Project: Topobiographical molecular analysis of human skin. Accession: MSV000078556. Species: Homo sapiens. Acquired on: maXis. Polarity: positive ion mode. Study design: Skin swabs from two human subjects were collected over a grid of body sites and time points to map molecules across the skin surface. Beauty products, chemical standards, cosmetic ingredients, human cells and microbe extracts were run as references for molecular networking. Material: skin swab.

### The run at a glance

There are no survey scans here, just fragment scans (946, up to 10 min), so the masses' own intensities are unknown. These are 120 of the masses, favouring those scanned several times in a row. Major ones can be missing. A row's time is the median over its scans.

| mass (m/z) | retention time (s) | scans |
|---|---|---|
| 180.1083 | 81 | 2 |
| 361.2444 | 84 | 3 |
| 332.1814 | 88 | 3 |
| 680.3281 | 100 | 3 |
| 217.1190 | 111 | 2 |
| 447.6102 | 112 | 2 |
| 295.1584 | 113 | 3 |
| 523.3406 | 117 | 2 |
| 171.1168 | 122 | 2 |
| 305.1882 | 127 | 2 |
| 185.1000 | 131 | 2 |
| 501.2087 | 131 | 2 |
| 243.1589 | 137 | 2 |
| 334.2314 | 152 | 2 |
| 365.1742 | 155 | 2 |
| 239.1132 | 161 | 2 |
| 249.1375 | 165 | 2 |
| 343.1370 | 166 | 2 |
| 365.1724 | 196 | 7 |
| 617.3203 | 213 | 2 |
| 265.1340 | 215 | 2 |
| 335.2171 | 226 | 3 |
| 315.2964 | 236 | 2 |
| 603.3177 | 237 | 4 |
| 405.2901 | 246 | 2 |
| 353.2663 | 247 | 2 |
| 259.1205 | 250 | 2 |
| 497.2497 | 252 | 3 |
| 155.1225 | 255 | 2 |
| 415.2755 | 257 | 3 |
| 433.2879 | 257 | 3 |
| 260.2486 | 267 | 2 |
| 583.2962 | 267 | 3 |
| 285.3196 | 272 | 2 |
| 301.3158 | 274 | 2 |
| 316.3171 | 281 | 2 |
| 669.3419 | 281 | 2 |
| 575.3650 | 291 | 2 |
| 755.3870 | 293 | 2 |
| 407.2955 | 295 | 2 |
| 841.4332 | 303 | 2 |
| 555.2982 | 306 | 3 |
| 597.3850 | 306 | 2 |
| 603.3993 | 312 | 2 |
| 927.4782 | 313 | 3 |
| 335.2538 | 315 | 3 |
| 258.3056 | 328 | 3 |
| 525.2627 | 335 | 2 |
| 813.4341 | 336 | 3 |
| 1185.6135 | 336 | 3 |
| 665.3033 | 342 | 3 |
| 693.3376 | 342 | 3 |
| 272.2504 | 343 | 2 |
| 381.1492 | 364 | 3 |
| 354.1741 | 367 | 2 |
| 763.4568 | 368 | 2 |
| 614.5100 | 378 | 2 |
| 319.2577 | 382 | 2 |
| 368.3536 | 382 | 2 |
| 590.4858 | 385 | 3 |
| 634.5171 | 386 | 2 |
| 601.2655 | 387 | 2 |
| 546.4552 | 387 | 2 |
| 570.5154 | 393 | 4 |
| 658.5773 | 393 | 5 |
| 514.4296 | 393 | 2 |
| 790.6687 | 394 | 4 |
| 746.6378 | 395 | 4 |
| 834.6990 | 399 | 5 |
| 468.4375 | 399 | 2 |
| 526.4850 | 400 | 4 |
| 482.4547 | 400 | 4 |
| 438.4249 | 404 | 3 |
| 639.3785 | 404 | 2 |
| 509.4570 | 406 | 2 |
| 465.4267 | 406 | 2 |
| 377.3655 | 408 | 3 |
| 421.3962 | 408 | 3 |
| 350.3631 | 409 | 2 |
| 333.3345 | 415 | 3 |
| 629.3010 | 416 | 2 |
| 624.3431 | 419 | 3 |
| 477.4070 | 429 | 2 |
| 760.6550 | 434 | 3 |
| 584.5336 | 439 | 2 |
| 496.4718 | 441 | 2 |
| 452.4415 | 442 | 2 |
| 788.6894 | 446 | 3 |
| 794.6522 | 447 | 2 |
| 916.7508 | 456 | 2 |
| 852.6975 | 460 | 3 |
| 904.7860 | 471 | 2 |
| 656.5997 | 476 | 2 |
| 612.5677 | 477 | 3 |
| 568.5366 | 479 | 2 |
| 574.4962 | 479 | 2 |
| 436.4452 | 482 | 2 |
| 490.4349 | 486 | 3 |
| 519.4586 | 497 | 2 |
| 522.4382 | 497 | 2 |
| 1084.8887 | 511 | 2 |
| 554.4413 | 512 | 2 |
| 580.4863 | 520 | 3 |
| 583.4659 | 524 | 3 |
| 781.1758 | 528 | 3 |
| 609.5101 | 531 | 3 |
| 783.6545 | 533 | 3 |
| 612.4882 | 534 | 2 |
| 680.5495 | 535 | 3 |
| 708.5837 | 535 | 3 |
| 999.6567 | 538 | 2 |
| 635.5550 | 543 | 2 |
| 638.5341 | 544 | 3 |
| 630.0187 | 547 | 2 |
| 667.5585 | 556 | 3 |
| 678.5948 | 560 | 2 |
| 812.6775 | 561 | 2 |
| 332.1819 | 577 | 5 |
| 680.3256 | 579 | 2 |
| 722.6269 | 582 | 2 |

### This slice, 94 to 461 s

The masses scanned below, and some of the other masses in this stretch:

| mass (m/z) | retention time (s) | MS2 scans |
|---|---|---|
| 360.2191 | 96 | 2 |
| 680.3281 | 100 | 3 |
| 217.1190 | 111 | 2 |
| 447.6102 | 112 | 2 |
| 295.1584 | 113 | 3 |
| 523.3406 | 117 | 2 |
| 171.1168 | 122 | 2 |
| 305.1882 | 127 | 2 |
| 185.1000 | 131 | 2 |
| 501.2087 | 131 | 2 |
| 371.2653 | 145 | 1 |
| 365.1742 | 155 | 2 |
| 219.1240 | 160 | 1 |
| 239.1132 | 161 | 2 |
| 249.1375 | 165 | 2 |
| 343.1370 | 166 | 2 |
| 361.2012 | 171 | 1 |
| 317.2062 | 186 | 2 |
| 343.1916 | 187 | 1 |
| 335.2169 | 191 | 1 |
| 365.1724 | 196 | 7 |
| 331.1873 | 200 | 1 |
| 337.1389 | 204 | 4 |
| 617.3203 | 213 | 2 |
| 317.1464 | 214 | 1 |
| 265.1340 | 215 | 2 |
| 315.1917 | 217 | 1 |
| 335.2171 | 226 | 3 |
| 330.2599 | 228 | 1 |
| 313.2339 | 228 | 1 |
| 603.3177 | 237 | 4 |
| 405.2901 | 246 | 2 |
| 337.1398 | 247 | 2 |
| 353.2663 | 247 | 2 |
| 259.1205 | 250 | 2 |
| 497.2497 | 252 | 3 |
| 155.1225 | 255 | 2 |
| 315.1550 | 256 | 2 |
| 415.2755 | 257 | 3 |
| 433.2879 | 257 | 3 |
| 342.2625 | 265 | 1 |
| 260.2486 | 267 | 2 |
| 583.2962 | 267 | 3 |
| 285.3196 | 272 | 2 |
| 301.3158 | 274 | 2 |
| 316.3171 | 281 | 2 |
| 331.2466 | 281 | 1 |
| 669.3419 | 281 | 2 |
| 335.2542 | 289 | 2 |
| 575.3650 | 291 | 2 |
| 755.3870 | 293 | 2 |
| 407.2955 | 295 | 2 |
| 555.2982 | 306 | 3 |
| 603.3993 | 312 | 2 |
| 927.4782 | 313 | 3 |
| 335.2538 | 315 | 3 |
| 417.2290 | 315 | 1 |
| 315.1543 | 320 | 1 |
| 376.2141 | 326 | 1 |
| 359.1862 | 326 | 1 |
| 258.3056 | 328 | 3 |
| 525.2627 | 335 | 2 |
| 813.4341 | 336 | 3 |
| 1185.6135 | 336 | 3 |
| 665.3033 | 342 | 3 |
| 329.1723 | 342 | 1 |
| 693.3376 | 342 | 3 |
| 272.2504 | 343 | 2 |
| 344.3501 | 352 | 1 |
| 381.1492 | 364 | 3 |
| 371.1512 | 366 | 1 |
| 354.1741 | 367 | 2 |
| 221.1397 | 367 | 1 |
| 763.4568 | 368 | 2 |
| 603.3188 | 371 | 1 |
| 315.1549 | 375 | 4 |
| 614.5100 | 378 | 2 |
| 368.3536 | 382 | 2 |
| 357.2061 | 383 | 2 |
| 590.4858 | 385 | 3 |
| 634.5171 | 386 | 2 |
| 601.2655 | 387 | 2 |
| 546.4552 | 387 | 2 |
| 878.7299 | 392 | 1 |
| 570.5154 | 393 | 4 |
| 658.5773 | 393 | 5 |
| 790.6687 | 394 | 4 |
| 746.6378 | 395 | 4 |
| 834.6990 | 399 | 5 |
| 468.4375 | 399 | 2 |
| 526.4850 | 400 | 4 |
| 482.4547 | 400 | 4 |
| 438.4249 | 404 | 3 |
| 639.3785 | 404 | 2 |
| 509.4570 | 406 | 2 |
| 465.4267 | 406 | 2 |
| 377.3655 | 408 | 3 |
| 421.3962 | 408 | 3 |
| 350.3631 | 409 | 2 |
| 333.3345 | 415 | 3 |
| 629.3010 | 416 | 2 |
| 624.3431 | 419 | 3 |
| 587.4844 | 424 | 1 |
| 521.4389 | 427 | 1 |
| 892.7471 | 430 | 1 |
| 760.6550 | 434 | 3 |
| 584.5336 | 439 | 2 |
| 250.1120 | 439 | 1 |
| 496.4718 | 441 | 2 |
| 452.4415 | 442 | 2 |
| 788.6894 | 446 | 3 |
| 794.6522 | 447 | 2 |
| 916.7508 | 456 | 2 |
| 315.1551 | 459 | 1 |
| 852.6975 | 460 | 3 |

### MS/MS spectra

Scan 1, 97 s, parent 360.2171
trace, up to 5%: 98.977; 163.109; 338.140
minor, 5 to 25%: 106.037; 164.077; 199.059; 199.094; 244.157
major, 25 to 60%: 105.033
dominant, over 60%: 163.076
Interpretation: Tentative composition C21H30NO4+. This ion alone may not settle the call. Estimated probability 0.57.
Fragment ions: 105.033 C7H5O+; 163.076 C10H11O2+ loss of C11H19NO2; 163.109 C11H15O+ loss of C10H15NO3; 199.094 C10H15O4+ loss of C11H15N

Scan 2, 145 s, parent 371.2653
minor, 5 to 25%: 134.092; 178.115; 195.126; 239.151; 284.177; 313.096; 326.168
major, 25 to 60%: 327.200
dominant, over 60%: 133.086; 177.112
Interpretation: Tentative composition C18H35N4O4+. The call may need more than this one scan. Estimated probability 0.57.
Fragment ions: 134.092 C4H12N3O2+; 327.200 C15H27N4O4+ loss of C3H8

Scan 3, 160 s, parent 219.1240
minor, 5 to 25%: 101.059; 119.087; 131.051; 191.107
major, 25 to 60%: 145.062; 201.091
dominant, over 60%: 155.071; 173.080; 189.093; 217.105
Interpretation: The ion is C10H19O5+. This scan alone may not settle the call.

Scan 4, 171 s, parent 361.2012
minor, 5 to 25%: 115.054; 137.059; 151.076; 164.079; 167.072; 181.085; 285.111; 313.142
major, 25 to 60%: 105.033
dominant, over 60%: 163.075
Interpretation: Tentative composition C21H29O5+. This scan alone may not settle the call. Estimated probability 0.75.
Fragment ions: 105.033 C7H5O+; 115.054 C9H7+; 137.059 C8H9O2+; 151.076 C9H11O2+; 163.075 C10H11O2+ loss of C11H18O3; 181.085 C10H13O3+ loss of C11H16O2; 313.142 C19H21O4+

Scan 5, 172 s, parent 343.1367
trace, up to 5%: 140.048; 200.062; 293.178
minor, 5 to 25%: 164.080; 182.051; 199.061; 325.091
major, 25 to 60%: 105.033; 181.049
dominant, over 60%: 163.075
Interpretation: Tentative composition C17H19N4O4+. This scan alone may not settle the call. Estimated probability 0.69.
Fragment ions: 105.033 C7H5O+; 140.048 C10H6N+; 163.075 C10H11O2+ loss of C7H8N4O2; 199.061 C10H7N4O+ loss of C7H12O3

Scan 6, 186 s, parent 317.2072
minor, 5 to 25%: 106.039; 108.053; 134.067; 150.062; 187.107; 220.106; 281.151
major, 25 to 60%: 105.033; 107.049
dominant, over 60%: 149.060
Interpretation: Tentative composition C20H29O3+. This scan alone may not settle the call. Estimated probability 0.66.
Fragment ions: 105.033 C7H5O+; 107.049 C7H7O+; 149.060 C9H9O2+ loss of C11H20O
Possible structures for C20H28O3 [M+H]+ (probability): CC(C)c1cc(C=O)c(C2(C)CCCC(C)(C)C2C=O)cc1O 24%; something else 76%

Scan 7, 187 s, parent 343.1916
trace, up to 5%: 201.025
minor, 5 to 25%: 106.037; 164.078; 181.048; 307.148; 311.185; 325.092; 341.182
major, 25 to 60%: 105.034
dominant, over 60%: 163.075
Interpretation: Tentative composition C21H27O4+. Estimated probability 0.60.
Fragment ions: 105.034 C7H5O+; 163.075 C10H11O2+ loss of C11H16O2; 181.048 C9H9O4+ loss of C12H18

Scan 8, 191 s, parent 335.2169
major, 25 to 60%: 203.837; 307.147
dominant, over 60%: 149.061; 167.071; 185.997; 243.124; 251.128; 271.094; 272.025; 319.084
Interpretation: Tentative composition C18H32NaO4+. This ion alone may not settle the call. Much of the strong signal is not assigned to this ion.

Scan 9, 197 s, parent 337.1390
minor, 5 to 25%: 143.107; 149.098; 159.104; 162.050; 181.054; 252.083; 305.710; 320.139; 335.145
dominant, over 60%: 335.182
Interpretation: Tentative composition C19H22NaO4+. This ion alone may not settle the call.

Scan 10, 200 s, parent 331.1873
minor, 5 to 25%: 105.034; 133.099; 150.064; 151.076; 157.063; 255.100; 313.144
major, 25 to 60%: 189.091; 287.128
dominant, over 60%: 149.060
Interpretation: Tentative composition C20H27O4+. This scan alone may not settle the call. Estimated probability 0.65.
Fragment ions: 105.034 C7H5O+; 133.099 C10H13+ loss of C10H14O4; 149.060 C9H9O2+ loss of C11H18O2; 151.076 C9H11O2+ loss of C11H16O2; 157.063 C11H9O+ loss of C9H18O3; 189.091 C12H13O2+ loss of C8H14O2; 287.128 C17H19O4+ loss of C3H8

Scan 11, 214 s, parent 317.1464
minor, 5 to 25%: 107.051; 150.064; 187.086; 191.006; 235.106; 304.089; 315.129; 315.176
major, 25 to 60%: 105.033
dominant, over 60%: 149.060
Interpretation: Tentative composition C17H21N2O4+. This scan alone may not settle the call. Estimated probability 0.71.
Fragment ions: 105.033 C7H5O+; 149.060 C9H9O2+ loss of C8H12N2O2; 187.086 C11H11N2O+ loss of C6H10O3; 235.106 C12H15N2O3+ loss of C5H6O

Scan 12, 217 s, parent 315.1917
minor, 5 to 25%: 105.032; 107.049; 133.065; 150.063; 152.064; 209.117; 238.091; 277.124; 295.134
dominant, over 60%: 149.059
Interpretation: Tentative composition C20H27O3+. This scan alone may not settle the call. Estimated probability 0.78.
Fragment ions: 105.032 C7H5O+; 107.049 C7H7O+; 133.065 C9H9O+ loss of C11H18O2; 149.059 C9H9O2+ loss of C11H18O; 209.117 C12H17O3+ loss of C8H10
Possible structures for C20H26O3 [M+H]+ (probability): Estradiol acetate, CC(=O)Oc1ccc2c(c1)CCC1C2CCC2(C)C(O)CCC12 17%; something else 83%

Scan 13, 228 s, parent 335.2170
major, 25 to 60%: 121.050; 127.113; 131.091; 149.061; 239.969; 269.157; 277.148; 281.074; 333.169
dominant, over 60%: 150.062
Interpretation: Tentative composition C18H32NaO4+. This ion alone may not settle the call.

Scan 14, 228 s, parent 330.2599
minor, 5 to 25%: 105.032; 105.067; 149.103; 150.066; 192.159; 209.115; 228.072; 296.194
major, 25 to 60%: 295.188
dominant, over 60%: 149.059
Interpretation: Tentative composition C18H36NO4+. This scan alone may not settle the call. Estimated probability 0.66.
Fragment ions: 105.032 C7H5O+; 149.059 C9H9O2+; 192.159 C9H22NO3+ loss of C9H14O

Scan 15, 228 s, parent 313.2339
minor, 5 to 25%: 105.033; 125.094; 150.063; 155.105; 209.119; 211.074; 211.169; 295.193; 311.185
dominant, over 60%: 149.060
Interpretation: Tentative composition C18H33O4+. This scan alone may not settle the call. Estimated probability 0.73.
Fragment ions: 105.033 C7H5O+; 125.094 C8H13O+ loss of C10H20O3; 149.060 C9H9O2+; 155.105 C9H15O2+ loss of C9H18O2; 211.169 C13H23O2+ loss of C5H10O2

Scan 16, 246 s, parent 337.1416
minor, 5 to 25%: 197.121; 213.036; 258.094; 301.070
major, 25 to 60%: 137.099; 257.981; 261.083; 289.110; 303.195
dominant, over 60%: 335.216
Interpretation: Tentative composition C19H22NaO4+. This ion alone may not settle the call.

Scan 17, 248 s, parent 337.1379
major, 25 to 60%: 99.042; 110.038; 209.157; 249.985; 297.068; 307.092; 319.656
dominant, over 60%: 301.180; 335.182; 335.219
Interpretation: Tentative composition C19H22NaO4+. This ion alone may not settle the call.

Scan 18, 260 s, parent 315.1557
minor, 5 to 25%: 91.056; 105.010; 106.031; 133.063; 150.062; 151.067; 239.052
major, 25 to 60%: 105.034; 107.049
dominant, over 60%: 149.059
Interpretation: [M+H]+ of C19H22O4; probably Platyphyllonol, O=C(CCc1ccc(O)cc1)CC(O)CCc1ccc(O)cc1 or a near isomer. Estimated probability 0.78. Likely class: Diarylheptanoids. This scan alone may not settle the call.
Fragment ions: 105.034 C7H5O+; 107.049 C7H7O+; 133.063 C9H9O+ loss of C10H14O3; 149.059 C9H9O2+ loss of C10H14O2
Possible structures for C19H22O4 [M+H]+ (probability): Platyphyllonol, O=C(CCc1ccc(O)cc1)CC(O)CCc1ccc(O)cc1 33%; something else 67%

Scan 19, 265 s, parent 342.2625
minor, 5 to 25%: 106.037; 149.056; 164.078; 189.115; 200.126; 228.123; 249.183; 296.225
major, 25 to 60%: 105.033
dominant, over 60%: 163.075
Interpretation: Tentative composition C19H36NO4+. Estimated probability 0.50.
Fragment ions: 105.033 C7H5O+; 163.075 C10H11O2+; 200.126 C10H18NO3+ loss of C9H18O; 228.123 C11H18NO4+ loss of C8H18; 249.183 C16H25O2+

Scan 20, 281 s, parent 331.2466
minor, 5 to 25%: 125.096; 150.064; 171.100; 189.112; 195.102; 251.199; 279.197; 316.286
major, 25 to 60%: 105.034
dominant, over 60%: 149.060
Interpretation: Tentatively 9-(9-hydroxynonoxy)-9-oxononanoic acid, O=C(O)CCCCCCCC(=O)OCCCCCCCCCO (C18H34O5, [M+H]+). This scan alone may not settle the call. Estimated probability 0.55.
Fragment ions: 105.034 C7H5O+; 125.096 C8H13O+; 149.060 C9H9O2+; 171.100 C9H15O3+ loss of C9H20O2; 189.112 C9H17O4+ loss of C9H18O; 251.199 C16H27O2+; 279.197 C17H27O3+
Possible structures for C18H34O5 [M+H]+ (probability): 9-(9-hydroxynonoxy)-9-oxononanoic acid, O=C(O)CCCCCCCC(=O)OCCCCCCCCCO 55%; something else 45%

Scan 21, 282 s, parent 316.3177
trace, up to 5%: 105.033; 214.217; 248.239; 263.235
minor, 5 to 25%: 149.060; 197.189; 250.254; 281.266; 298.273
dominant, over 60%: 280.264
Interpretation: Tentative composition C19H42NO2+. This scan alone may not settle the call. Much of the strong signal is not assigned to this ion.

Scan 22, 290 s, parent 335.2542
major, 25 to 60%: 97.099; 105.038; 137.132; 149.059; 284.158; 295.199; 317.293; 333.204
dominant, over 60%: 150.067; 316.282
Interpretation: Tentative composition C19H36NaO3+. This ion alone may not settle the call.

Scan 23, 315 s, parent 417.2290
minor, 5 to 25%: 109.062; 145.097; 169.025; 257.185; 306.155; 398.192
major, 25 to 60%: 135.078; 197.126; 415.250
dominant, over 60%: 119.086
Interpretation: Tentative composition C24H33O6+. The call may need more than this one scan.

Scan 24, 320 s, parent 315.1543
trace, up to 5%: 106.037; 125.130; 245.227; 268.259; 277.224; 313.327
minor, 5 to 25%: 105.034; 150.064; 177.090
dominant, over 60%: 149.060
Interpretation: Tentative composition C17H24NaO4+. Estimated probability 0.54.
Fragment ions: 105.034 C7H5O+; 125.130 C9H17+ loss of C8H7NaO4; 149.060 C9H9O2+ loss of C8H15NaO2; 177.090 C11H13O2+ loss of C6H11NaO2
Possible structures for C17H24O4 [M+Na]+ (probability): 2-octanoyloxyethyl benzoate, CCCCCCCC(=O)OCCOC(=O)c1ccccc1 18%; 2-(2-ethylhexanoyloxy)ethyl benzoate, CCCCC(CC)C(=O)OCCOC(=O)c1ccccc1 5%; something else 77%

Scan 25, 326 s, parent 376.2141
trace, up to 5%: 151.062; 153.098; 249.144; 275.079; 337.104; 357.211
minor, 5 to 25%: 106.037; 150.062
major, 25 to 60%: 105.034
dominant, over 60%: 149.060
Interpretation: Tentative composition C21H30NO5+. Estimated probability 0.73.
Fragment ions: 105.034 C7H5O+; 149.060 C9H9O2+

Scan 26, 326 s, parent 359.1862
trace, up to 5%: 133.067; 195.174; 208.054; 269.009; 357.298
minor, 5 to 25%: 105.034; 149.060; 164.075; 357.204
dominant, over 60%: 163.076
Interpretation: Tentative composition C21H27O5+. This scan alone may not settle the call. Estimated probability 0.83.
Fragment ions: 105.034 C7H5O+; 149.060 C9H9O2+; 163.076 C10H11O2+ loss of C11H16O3

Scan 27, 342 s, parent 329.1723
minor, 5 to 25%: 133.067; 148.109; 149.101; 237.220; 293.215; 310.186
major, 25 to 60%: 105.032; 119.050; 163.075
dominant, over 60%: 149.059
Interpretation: Tentative composition C20H25O4+. This scan alone may not settle the call. Estimated probability 0.89.
Fragment ions: 105.032 C7H5O+; 119.050 C8H7O+; 149.059 C9H9O2+ loss of C11H16O2; 163.075 C10H11O2+ loss of C10H14O2

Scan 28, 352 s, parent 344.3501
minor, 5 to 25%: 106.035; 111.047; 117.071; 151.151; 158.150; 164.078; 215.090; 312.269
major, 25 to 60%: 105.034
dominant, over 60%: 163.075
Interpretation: Tentative composition C21H46NO2+. This scan alone may not settle the call.

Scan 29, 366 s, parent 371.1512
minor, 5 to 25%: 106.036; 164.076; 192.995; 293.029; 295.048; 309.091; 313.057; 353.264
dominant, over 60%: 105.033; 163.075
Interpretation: Tentative composition C21H23O6+. This scan alone may not settle the call. Estimated probability 0.86.
Fragment ions: 105.033 C7H5O+; 163.075 C10H11O2+

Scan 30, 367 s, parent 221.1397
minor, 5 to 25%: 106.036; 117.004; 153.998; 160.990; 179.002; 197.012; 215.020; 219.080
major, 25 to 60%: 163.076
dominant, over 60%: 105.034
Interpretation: Tentative composition C10H21O5+. May be an in-source fragment. Much of the strong signal is not assigned to this ion.

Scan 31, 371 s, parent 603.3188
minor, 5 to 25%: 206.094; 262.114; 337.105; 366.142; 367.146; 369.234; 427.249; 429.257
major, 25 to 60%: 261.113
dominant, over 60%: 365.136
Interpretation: Tentative composition C30H49O12+. The selected precursor is its M+2 isotope peak.

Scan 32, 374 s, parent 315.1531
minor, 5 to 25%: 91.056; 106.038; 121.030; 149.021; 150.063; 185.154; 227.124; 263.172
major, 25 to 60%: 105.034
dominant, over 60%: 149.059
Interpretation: Tentative composition C17H24NaO4+. Estimated probability 0.54.
Fragment ions: 105.034 C7H5O+; 149.059 C9H9O2+ loss of C8H15NaO2; 185.154 C11H21O2+ loss of C6H3NaO2
Possible structures for C17H24O4 [M+Na]+ (probability): 2-octanoyloxyethyl benzoate, CCCCCCCC(=O)OCCOC(=O)c1ccccc1 18%; 2-(2-ethylhexanoyloxy)ethyl benzoate, CCCCC(CC)C(=O)OCCOC(=O)c1ccccc1 5%; something else 77%

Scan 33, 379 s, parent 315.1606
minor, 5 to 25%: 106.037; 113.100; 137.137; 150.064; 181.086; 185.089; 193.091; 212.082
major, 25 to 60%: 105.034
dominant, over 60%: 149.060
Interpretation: Tentative composition C19H23O4+. This scan alone may not settle the call. Estimated probability 0.69.
Fragment ions: 105.034 C7H5O+; 149.060 C9H9O2+ loss of C10H14O2; 181.086 C10H13O3+ loss of C9H10O

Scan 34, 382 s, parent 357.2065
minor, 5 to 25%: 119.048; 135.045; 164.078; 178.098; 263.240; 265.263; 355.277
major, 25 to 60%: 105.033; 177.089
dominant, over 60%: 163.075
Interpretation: C22H29O4+; most likely C22H28O4 as [M+H]+. No structure assigned. Estimated probability 0.73.
Fragment ions: 105.033 C7H5O+; 119.048 C8H7O+; 135.045 C8H7O2+; 163.075 C10H11O2+ loss of C12H18O2; 177.089 C11H13O2+ loss of C11H16O2

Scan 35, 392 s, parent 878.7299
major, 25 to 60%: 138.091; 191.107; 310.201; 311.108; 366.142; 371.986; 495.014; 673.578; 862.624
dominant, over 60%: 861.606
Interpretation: Tentative composition C56H96NO6+. This scan alone may not settle the call.

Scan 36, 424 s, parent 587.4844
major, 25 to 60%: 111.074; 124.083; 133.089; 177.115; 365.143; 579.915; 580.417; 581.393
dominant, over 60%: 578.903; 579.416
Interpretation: Tentative composition C34H67O7+. This scan alone may not settle the call.

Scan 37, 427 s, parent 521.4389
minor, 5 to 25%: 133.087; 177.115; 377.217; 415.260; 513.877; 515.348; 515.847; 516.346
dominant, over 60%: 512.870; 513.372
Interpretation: Tentative composition C29H61O7+.

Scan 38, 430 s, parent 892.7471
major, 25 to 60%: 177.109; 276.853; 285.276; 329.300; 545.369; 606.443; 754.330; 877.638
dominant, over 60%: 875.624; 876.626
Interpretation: Tentative composition C57H98NO6+. This scan alone may not settle the call.

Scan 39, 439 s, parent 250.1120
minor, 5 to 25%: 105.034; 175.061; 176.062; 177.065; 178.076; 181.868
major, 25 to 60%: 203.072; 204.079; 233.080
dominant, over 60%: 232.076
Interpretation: Reads as metal adduct ion. Estimated probability 0.75.

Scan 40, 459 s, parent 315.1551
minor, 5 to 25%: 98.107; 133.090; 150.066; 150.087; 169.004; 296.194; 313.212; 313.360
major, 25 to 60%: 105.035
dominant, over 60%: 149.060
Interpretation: Tentative composition C19H23O4+. Estimated probability 0.58.
Fragment ions: 149.060 C9H9O2+ loss of C10H14O2

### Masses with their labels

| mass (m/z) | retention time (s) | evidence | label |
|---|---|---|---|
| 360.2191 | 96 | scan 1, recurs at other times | tentatively C21H30NO4+ (perhaps background, or a peak's tail) |
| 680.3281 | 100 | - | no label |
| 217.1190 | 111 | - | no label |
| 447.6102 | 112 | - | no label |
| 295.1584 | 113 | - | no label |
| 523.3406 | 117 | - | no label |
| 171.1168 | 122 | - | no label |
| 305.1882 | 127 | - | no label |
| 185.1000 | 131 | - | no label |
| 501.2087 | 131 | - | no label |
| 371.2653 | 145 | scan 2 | tentatively C18H35N4O4+ |
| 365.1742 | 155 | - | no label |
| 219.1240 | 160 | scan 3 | probably C10H19O5+ |
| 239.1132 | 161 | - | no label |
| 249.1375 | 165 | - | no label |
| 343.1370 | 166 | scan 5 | tentatively C17H19N4O4+ |
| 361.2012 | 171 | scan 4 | tentatively C21H29O5+ |
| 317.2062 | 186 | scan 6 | tentatively C20H29O3+ |
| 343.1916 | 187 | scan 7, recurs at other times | tentatively C21H27O4+ (perhaps background, or a peak's tail) |
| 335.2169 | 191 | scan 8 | tentatively C18H32NaO4+ (the spectrum may be mixed) |
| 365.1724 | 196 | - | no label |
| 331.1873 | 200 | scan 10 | tentatively C20H27O4+ |
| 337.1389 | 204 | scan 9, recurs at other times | tentatively C19H22NaO4+ (perhaps background, or a peak's tail) |
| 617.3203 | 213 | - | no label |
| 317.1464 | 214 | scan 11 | tentatively C17H21N2O4+ |
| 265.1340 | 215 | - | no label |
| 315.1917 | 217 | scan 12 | tentatively C20H27O3+ |
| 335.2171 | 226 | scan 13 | tentatively C18H32NaO4+ |
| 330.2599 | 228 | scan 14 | tentatively C18H36NO4+ |
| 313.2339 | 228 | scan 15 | tentatively C18H33O4+ |
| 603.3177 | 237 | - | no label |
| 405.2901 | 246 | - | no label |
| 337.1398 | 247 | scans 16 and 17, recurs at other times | tentatively C19H22NaO4+ (perhaps background, or a peak's tail) |
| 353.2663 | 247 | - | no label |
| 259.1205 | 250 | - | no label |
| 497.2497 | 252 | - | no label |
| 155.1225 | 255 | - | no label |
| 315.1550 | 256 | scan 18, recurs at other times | likely Platyphyllonol or an isomer, C19H22O4 [M+H]+ (perhaps background, or a peak's tail) |
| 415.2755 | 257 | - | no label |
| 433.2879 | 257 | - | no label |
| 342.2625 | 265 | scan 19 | tentatively C19H36NO4+ |
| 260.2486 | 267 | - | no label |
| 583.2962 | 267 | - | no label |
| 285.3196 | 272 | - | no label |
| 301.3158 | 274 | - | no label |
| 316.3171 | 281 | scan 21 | tentatively C19H42NO2+ (the spectrum may be mixed) |
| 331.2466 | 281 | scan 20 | tentatively 9-(9-hydroxynonoxy)-9-oxononanoic acid, C18H34O5 [M+H]+ |
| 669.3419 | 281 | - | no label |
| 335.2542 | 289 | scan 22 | tentatively C19H36NaO3+ |
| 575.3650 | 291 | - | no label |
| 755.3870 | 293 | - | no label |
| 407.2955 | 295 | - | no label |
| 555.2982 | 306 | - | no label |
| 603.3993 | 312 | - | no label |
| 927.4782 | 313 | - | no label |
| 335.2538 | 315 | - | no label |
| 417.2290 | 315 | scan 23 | tentatively C24H33O6+ |
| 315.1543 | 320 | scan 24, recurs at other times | tentatively C17H24NaO4+ (perhaps background, or a peak's tail) |
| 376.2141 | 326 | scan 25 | tentatively C21H30NO5+ |
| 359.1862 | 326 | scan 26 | tentatively C21H27O5+ |
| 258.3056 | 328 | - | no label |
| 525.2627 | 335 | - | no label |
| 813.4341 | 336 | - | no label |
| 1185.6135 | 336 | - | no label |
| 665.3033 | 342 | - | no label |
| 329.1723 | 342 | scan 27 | tentatively C20H25O4+ |
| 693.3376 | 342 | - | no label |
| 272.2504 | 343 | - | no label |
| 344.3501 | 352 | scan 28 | tentatively C21H46NO2+ |
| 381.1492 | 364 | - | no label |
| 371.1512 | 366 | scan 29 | tentatively C21H23O6+ |
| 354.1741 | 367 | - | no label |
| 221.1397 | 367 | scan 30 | tentatively C10H21O5+ (the spectrum may be mixed) |
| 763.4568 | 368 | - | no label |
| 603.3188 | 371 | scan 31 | perhaps an isotope peak of C30H49O12+ |
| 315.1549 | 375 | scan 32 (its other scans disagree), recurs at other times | tentatively C17H24NaO4+ (perhaps background, or a peak's tail) |
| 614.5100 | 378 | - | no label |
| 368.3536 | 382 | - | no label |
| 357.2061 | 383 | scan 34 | probably C22H28O4 [M+H]+ |
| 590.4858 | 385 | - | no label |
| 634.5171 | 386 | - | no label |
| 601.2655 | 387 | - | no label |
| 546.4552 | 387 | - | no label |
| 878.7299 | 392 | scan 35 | tentatively C56H96NO6+ |
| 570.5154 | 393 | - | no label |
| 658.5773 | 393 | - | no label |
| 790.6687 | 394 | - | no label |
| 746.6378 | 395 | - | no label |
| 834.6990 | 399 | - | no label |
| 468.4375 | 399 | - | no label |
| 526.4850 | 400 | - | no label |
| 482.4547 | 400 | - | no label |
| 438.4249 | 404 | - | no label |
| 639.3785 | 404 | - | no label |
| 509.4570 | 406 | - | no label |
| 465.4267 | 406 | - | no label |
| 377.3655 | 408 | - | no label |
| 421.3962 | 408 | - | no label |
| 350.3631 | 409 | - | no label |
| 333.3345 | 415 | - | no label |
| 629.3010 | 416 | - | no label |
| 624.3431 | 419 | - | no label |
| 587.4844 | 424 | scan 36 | tentatively C34H67O7+, in a PEG-type series, so probably a contaminant |
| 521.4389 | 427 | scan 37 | tentatively C29H61O7+, in a PEG-type series, so probably a contaminant |
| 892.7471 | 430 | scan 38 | tentatively C57H98NO6+ |
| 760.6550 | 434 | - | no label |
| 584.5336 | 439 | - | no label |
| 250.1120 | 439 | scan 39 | probably a metal adduct ion |
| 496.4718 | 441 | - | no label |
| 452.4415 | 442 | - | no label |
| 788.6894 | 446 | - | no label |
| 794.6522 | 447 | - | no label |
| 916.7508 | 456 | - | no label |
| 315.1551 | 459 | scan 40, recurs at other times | tentatively C19H23O4+ (perhaps background, or a peak's tail) |
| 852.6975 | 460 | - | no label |